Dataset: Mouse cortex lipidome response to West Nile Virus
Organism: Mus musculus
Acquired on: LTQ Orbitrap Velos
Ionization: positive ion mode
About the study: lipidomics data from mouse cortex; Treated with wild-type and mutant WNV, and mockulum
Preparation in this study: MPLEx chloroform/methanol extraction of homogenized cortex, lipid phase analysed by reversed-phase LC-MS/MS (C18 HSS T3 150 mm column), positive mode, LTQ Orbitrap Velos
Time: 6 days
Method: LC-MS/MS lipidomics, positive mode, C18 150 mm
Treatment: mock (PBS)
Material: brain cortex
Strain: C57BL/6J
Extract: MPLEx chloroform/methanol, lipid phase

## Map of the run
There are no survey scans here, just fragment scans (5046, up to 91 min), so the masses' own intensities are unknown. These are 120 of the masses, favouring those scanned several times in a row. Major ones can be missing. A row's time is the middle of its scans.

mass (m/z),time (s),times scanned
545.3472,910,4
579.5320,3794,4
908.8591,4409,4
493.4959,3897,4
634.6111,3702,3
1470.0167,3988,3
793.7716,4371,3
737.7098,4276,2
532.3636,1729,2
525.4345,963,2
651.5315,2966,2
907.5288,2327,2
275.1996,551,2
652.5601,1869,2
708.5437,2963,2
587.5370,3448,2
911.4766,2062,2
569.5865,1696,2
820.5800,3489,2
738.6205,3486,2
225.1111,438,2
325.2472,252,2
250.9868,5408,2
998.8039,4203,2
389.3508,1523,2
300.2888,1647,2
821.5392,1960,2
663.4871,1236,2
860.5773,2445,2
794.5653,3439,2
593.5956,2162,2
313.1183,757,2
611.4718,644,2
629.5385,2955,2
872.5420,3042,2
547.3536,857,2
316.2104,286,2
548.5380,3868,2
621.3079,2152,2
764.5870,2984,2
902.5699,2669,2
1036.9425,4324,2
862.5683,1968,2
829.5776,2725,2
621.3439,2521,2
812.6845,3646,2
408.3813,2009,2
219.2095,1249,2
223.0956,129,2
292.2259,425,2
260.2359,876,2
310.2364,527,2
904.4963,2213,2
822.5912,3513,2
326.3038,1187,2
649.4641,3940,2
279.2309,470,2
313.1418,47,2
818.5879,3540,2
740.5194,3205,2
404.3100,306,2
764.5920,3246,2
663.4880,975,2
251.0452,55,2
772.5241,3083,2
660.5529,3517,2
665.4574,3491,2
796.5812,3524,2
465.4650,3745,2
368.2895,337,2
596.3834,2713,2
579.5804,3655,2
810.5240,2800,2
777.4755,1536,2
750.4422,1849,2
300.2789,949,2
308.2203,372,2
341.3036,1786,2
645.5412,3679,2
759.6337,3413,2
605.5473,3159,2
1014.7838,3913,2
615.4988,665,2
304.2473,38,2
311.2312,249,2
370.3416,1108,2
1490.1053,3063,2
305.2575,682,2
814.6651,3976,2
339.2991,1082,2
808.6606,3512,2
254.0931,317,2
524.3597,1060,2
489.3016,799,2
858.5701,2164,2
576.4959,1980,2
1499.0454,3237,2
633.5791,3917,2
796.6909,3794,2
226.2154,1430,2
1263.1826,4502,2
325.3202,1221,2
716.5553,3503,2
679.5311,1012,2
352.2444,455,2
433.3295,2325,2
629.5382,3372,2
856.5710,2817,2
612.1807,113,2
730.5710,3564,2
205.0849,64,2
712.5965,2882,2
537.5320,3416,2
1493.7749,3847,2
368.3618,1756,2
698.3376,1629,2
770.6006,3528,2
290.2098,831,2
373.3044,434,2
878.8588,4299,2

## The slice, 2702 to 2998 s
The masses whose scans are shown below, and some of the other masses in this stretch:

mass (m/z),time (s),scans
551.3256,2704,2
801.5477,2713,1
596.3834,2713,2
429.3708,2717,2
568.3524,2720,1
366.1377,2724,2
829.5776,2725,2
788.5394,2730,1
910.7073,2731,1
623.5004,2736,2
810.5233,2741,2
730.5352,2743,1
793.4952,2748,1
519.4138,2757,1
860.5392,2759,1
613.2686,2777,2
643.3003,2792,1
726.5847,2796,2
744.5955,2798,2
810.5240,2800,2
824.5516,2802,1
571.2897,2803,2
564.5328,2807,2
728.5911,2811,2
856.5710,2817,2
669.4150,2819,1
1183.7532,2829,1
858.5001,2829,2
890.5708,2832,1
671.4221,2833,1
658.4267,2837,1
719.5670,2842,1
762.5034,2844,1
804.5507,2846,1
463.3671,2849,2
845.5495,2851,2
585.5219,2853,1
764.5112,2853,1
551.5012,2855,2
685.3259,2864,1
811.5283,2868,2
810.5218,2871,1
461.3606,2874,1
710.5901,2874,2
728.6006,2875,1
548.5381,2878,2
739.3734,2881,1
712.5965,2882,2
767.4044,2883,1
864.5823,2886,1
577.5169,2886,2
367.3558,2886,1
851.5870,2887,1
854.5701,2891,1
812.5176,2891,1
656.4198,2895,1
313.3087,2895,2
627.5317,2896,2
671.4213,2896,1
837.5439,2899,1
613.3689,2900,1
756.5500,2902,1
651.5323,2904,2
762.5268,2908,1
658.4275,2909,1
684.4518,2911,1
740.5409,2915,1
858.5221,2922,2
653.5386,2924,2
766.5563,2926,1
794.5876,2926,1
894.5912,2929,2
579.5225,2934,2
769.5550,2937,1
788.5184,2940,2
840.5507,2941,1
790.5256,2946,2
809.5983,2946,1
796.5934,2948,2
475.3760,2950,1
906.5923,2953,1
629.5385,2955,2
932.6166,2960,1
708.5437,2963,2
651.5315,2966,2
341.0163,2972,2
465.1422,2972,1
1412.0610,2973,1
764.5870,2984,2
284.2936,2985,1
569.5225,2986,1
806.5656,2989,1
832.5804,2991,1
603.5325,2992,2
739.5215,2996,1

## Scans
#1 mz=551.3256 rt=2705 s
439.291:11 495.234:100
Ion formula C34H48O4P+; adduct and structure open. This scan alone may not settle the call. Much of the strong signal is not assigned to this ion.

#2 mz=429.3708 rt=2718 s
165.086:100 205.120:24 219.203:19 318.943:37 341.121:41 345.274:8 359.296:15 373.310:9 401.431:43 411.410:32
Ion formula probably C29H49O2+. Much of the strong signal is not assigned to this ion.

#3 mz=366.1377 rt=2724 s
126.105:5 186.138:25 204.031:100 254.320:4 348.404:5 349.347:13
Ion formula C14H24NO10+; adduct and structure open. This scan alone may not settle the call. Much of the strong signal is not assigned to this ion.

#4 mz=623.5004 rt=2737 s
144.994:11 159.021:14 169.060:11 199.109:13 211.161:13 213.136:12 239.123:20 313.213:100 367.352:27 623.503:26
Ion formula C41H67O4+; adduct and structure open. This scan alone may not settle the call. Much of the strong signal is not assigned to this ion.

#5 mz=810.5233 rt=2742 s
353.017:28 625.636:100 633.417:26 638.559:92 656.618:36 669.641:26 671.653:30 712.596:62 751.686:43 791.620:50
Ion formula C44H77NO10P+; adduct and structure open. This scan alone may not settle the call. Much of the strong signal is not assigned to this ion.

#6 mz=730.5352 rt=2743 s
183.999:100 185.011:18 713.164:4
Ranked ion formulas (unconfirmed): C40H77NO8P+, score 0.53. If right, neutral C40H76NO8P, [M+H]+. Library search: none.

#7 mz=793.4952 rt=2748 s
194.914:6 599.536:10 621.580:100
Ion formula C42H75NaO10P+; adduct and structure open. This scan alone may not settle the call. Much of the strong signal is not assigned to this ion.

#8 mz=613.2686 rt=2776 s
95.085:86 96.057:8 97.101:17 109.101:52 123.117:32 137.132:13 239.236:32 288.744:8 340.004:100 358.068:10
Small ions: 137.132 C10H17+, 123.117 C9H15+, 109.101 C8H13+, 97.101 C7H13+, 95.085 C7H11+. No formula scored well. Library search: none.

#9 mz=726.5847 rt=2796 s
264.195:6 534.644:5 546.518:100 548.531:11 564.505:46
Ion formula C42H80NO8+; adduct and structure open. This scan alone may not settle the call.

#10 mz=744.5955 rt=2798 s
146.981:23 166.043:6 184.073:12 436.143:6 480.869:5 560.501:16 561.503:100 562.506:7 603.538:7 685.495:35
Ion formula probably C42H82NO9+. This scan alone may not settle the call. Much of the strong signal is not assigned to this ion.

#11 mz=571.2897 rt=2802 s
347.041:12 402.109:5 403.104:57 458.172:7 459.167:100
Tentatively Belfosdil, CCCCOP(=O)(CC(CCOc1ccccc1)CP(=O)(OCCCC)OCCCC)OCCCC (C27H50O7P2, [M+Na]+). Likely class: Organic phosphonic acids and derivatives.
Fragment ions:
459.167: C19H34NaO7P2+
403.104: C15H26NaO7P2+
347.041: C11H18NaO7P2+
Chance of each structure for C27H50O7P2 [M+Na]+:
0.57 Belfosdil, CCCCOP(=O)(CC(CCOc1ccccc1)CP(=O)(OCCCC)OCCCC)OCCCC
0.43 something else

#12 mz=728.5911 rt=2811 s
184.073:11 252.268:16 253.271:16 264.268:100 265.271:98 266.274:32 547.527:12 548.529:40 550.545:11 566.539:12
Precursor loses C6H10O5 to 566.539, C6H12O6 to 548.529. No formula scored well. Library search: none.

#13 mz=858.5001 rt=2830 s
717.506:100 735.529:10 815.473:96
Ion formula probably C49H74NNaO8P+. This scan alone may not settle the call.

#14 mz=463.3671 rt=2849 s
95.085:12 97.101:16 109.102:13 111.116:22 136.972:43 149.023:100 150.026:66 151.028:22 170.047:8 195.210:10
Small ions: 111.116 C8H15+, 109.102 C8H13+, 97.101 C7H13+, 95.085 C7H11+. No formula scored well. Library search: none.

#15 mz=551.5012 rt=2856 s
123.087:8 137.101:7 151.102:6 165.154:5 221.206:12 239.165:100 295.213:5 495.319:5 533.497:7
Ion formula probably C35H67O4+.
Fragment ions:
239.165: C14H23O3+

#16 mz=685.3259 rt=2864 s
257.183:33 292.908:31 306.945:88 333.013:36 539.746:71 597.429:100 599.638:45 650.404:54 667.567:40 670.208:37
Likely siloxane background ion. This scan alone may not settle the call.

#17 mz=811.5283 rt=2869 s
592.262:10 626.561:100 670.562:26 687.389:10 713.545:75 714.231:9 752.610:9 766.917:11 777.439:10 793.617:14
Ion formula probably C44H77NO10P+. The selected precursor is its M+1 isotope peak.

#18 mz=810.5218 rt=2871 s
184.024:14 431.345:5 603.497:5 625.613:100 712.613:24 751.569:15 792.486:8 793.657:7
Ion formula probably C42H78NNaO10P+. Much of the strong signal is not assigned to this ion.

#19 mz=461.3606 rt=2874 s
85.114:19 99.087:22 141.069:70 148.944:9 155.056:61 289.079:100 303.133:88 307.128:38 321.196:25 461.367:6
Ion formula C29H49O4+; adduct and structure open. This scan alone may not settle the call. Much of the strong signal is not assigned to this ion.

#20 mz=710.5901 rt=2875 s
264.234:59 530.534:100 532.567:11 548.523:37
Ion formula C42H80NO7+; adduct and structure open. This scan alone may not settle the call.

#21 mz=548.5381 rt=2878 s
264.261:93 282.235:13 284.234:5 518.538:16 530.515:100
Ion formula probably C36H70NO2+. This scan alone may not settle the call. Much of the strong signal is not assigned to this ion.

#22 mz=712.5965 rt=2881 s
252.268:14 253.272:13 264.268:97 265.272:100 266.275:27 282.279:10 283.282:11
Ion formula probably C42H80NO7+. The selected precursor is its M+2 isotope peak.

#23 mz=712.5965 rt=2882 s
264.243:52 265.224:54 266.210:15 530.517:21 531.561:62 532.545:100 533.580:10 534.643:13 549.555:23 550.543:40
Ion formula probably C42H80NO7+. The selected precursor is its M+2 isotope peak.

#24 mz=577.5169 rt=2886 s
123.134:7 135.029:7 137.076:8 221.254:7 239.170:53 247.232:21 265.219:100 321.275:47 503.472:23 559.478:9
Ion formula C37H69O4+; adduct and structure open. This scan alone may not settle the call.

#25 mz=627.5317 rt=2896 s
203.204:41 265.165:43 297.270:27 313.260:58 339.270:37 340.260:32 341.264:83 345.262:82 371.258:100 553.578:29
Ion formula C41H71O4+; adduct and structure open. This scan alone may not settle the call. Much of the strong signal is not assigned to this ion.

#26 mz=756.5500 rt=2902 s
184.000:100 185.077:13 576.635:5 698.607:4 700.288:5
Likely the lipid PC 34:3 (C42H78NO8P, [M+H]+). This scan alone may not settle the call.
Fragment ions:
184.000: C3H7NO6P+

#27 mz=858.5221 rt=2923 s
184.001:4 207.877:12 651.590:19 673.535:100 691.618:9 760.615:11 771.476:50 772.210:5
Likely formula C46H78NO10P ([M+Na]+, ion C46H78NNaO10P+). This scan alone may not settle the call.

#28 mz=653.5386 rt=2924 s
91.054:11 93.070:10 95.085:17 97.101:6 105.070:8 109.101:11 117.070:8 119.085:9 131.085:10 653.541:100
Small ions: 131.085 C10H11+, 119.085 C9H11+, 117.070 C9H9+, 109.101 C8H13+, 105.070 C8H9+, 97.101 C7H13+, 95.085 C7H11+, 93.070 C7H9+, 91.054 C7H7+. No formula scored well. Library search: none.

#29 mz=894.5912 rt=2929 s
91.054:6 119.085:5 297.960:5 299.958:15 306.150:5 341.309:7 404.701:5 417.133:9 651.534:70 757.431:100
Small ions: 119.085 C9H11+, 91.054 C7H7+. No formula scored well. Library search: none.

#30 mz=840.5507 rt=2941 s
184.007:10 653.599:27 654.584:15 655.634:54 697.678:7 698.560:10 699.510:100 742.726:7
Ion formula C49H79NO8P+; adduct and structure open. This scan alone may not settle the call.
Fragment ions:
699.510: C43H72O5P+
698.560: C48H74O3+•
654.584: C43H76NO3+
653.599: C48H77+

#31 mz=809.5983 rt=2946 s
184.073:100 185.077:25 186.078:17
A weak lead: PC 34:1;O2, C42H82NO10P, [M+NH4]+.
Fragment ions:
184.073: C5H15NO4P+

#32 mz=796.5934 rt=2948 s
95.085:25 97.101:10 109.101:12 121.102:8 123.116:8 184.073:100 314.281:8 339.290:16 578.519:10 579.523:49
Small ions: 123.116 C9H15+, 109.101 C8H13+, 97.101 C7H13+, 95.085 C7H11+. No formula scored well. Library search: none.

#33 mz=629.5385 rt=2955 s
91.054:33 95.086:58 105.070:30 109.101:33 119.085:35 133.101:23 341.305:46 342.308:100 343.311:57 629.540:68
Ion formula probably C41H71O4+. Likely class: Glycerolipids. The selected precursor is its M+2 isotope peak.

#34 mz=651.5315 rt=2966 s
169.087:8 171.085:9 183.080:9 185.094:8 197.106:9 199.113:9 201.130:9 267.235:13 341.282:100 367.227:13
Likely formula C43H72O5 ([M+H-H2O]+, ion C43H71O4+). This scan alone may not settle the call.
Fragment ions:
367.227: C24H31O3+
341.282: C24H37O+
183.080: C13H11O+

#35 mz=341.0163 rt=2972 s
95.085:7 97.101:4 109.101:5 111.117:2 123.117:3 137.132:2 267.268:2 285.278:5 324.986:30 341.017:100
Small ions: 137.132 C10H17+, 123.117 C9H15+, 111.117 C8H15+, 109.101 C8H13+, 97.101 C7H13+, 95.085 C7H11+. Ranked ion formulas (unconfirmed): C10H15O9P2+, score 0.19. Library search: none.

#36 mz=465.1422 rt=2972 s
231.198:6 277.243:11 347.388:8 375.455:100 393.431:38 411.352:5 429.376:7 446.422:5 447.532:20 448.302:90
Ion formula probably C23H22ClN6O3+. Much of the strong signal is not assigned to this ion.

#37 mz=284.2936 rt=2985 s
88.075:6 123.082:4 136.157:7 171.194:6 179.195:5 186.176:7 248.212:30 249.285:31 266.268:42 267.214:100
Ion formula probably C18H38NO+. Much of the strong signal is not assigned to this ion.

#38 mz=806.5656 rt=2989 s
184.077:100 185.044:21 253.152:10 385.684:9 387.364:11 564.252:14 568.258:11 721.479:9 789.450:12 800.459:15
Ion formula C46H81NO8P+; adduct and structure open.

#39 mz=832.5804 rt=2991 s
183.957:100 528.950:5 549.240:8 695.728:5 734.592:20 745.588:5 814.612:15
Ion formula probably C48H83NO8P+. This scan alone may not settle the call.

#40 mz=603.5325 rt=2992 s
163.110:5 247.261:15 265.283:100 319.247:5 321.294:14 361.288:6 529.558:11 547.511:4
Ion formula C39H71O4+; adduct and structure open. This scan alone may not settle the call. Much of the strong signal is not assigned to this ion.

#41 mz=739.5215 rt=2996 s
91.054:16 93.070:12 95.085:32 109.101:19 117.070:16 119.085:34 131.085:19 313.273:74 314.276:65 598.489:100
Small ions: 131.085 C10H11+, 119.085 C9H11+, 117.070 C9H9+, 109.101 C8H13+, 95.085 C7H11+, 93.070 C7H9+, 91.054 C7H7+. No formula scored well. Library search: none.

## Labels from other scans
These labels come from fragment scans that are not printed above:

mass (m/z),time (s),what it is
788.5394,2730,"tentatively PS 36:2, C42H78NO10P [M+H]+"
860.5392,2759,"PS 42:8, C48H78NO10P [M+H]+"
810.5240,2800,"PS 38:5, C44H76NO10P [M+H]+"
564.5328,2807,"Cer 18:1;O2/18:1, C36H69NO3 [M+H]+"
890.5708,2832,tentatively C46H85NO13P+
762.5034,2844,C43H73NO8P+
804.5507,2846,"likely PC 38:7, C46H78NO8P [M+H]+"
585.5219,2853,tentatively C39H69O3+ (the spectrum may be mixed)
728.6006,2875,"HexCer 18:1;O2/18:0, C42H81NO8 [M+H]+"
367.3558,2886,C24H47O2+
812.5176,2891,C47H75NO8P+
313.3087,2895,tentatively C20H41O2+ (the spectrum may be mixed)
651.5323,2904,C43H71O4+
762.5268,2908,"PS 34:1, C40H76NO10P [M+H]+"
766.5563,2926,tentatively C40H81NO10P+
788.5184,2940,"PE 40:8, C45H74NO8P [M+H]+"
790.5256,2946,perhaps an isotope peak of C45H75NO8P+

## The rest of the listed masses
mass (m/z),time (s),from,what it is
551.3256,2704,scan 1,probably C34H48O4P+ (the spectrum may be mixed)
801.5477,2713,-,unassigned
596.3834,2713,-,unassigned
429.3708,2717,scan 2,tentatively C29H49O2+ (the spectrum may be mixed)
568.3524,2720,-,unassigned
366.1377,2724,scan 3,probably C14H24NO10+ (the spectrum may be mixed)
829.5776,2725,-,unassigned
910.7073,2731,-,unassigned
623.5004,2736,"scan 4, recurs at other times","probably C41H67O4+ (the spectrum may be mixed) (perhaps background, or a peak's tail)"
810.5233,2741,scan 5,probably C44H77NO10P+ (the spectrum may be mixed)
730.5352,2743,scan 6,unassigned
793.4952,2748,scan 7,probably C42H75NaO10P+ (the spectrum may be mixed)
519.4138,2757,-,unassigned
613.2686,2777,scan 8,unassigned
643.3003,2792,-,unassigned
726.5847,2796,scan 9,probably C42H80NO8+
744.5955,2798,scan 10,tentatively C42H82NO9+ (the spectrum may be mixed)
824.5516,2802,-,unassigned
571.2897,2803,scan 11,"tentatively Belfosdil, C27H50O7P2 [M+Na]+"
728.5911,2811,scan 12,unassigned
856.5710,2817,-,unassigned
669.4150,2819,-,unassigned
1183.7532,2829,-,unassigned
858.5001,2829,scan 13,tentatively C49H74NNaO8P+
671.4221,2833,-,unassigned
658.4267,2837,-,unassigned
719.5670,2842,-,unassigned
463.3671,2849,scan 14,unassigned
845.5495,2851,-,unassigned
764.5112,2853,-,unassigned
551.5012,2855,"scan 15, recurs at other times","tentatively C35H67O4+ (perhaps background, or a peak's tail)"
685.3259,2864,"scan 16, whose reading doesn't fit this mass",unassigned
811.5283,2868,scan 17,perhaps an isotope peak of C44H77NO10P+
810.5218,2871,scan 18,tentatively C42H78NNaO10P+ (the spectrum may be mixed)
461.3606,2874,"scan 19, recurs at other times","probably C29H49O4+ (the spectrum may be mixed) (perhaps background, or a peak's tail)"
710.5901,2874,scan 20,probably C42H80NO7+
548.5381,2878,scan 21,tentatively C36H70NO2+ (the spectrum may be mixed)
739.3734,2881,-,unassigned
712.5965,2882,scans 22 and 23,perhaps an isotope peak of C42H80NO7+
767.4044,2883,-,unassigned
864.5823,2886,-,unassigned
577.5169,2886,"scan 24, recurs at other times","probably C37H69O4+ (perhaps background, or a peak's tail)"
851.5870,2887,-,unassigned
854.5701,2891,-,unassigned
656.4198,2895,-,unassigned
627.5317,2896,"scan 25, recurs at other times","probably C41H71O4+ (the spectrum may be mixed) (perhaps background, or a peak's tail)"
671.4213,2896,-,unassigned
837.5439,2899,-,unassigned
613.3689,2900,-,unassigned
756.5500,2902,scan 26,"likely PC 34:3, C42H78NO8P [M+H]+"
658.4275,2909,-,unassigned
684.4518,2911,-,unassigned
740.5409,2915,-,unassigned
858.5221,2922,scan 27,probably C46H78NO10P [M+Na]+
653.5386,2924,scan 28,unassigned
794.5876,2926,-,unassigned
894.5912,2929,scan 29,unassigned
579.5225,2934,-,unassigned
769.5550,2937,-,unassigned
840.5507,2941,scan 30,probably C49H79NO8P+
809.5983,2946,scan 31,"tentatively PC 34:1;O2, C42H82NO10P [M+NH4]+"
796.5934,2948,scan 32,unassigned
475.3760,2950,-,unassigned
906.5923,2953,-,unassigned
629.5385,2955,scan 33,perhaps an isotope peak of C41H71O4+
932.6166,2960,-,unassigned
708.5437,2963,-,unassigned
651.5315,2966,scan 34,probably C43H72O5 [M+H-H2O]+
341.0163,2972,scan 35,unassigned
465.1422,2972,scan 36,tentatively C23H22ClN6O3+ (the spectrum may be mixed)
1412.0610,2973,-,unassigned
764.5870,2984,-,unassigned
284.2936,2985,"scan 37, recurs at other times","tentatively C18H38NO+ (the spectrum may be mixed) (perhaps background, or a peak's tail)"
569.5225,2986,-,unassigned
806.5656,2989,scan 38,probably C46H81NO8P+
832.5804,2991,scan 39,tentatively C48H83NO8P+
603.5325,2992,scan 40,probably C39H71O4+ (the spectrum may be mixed)
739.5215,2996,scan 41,unassigned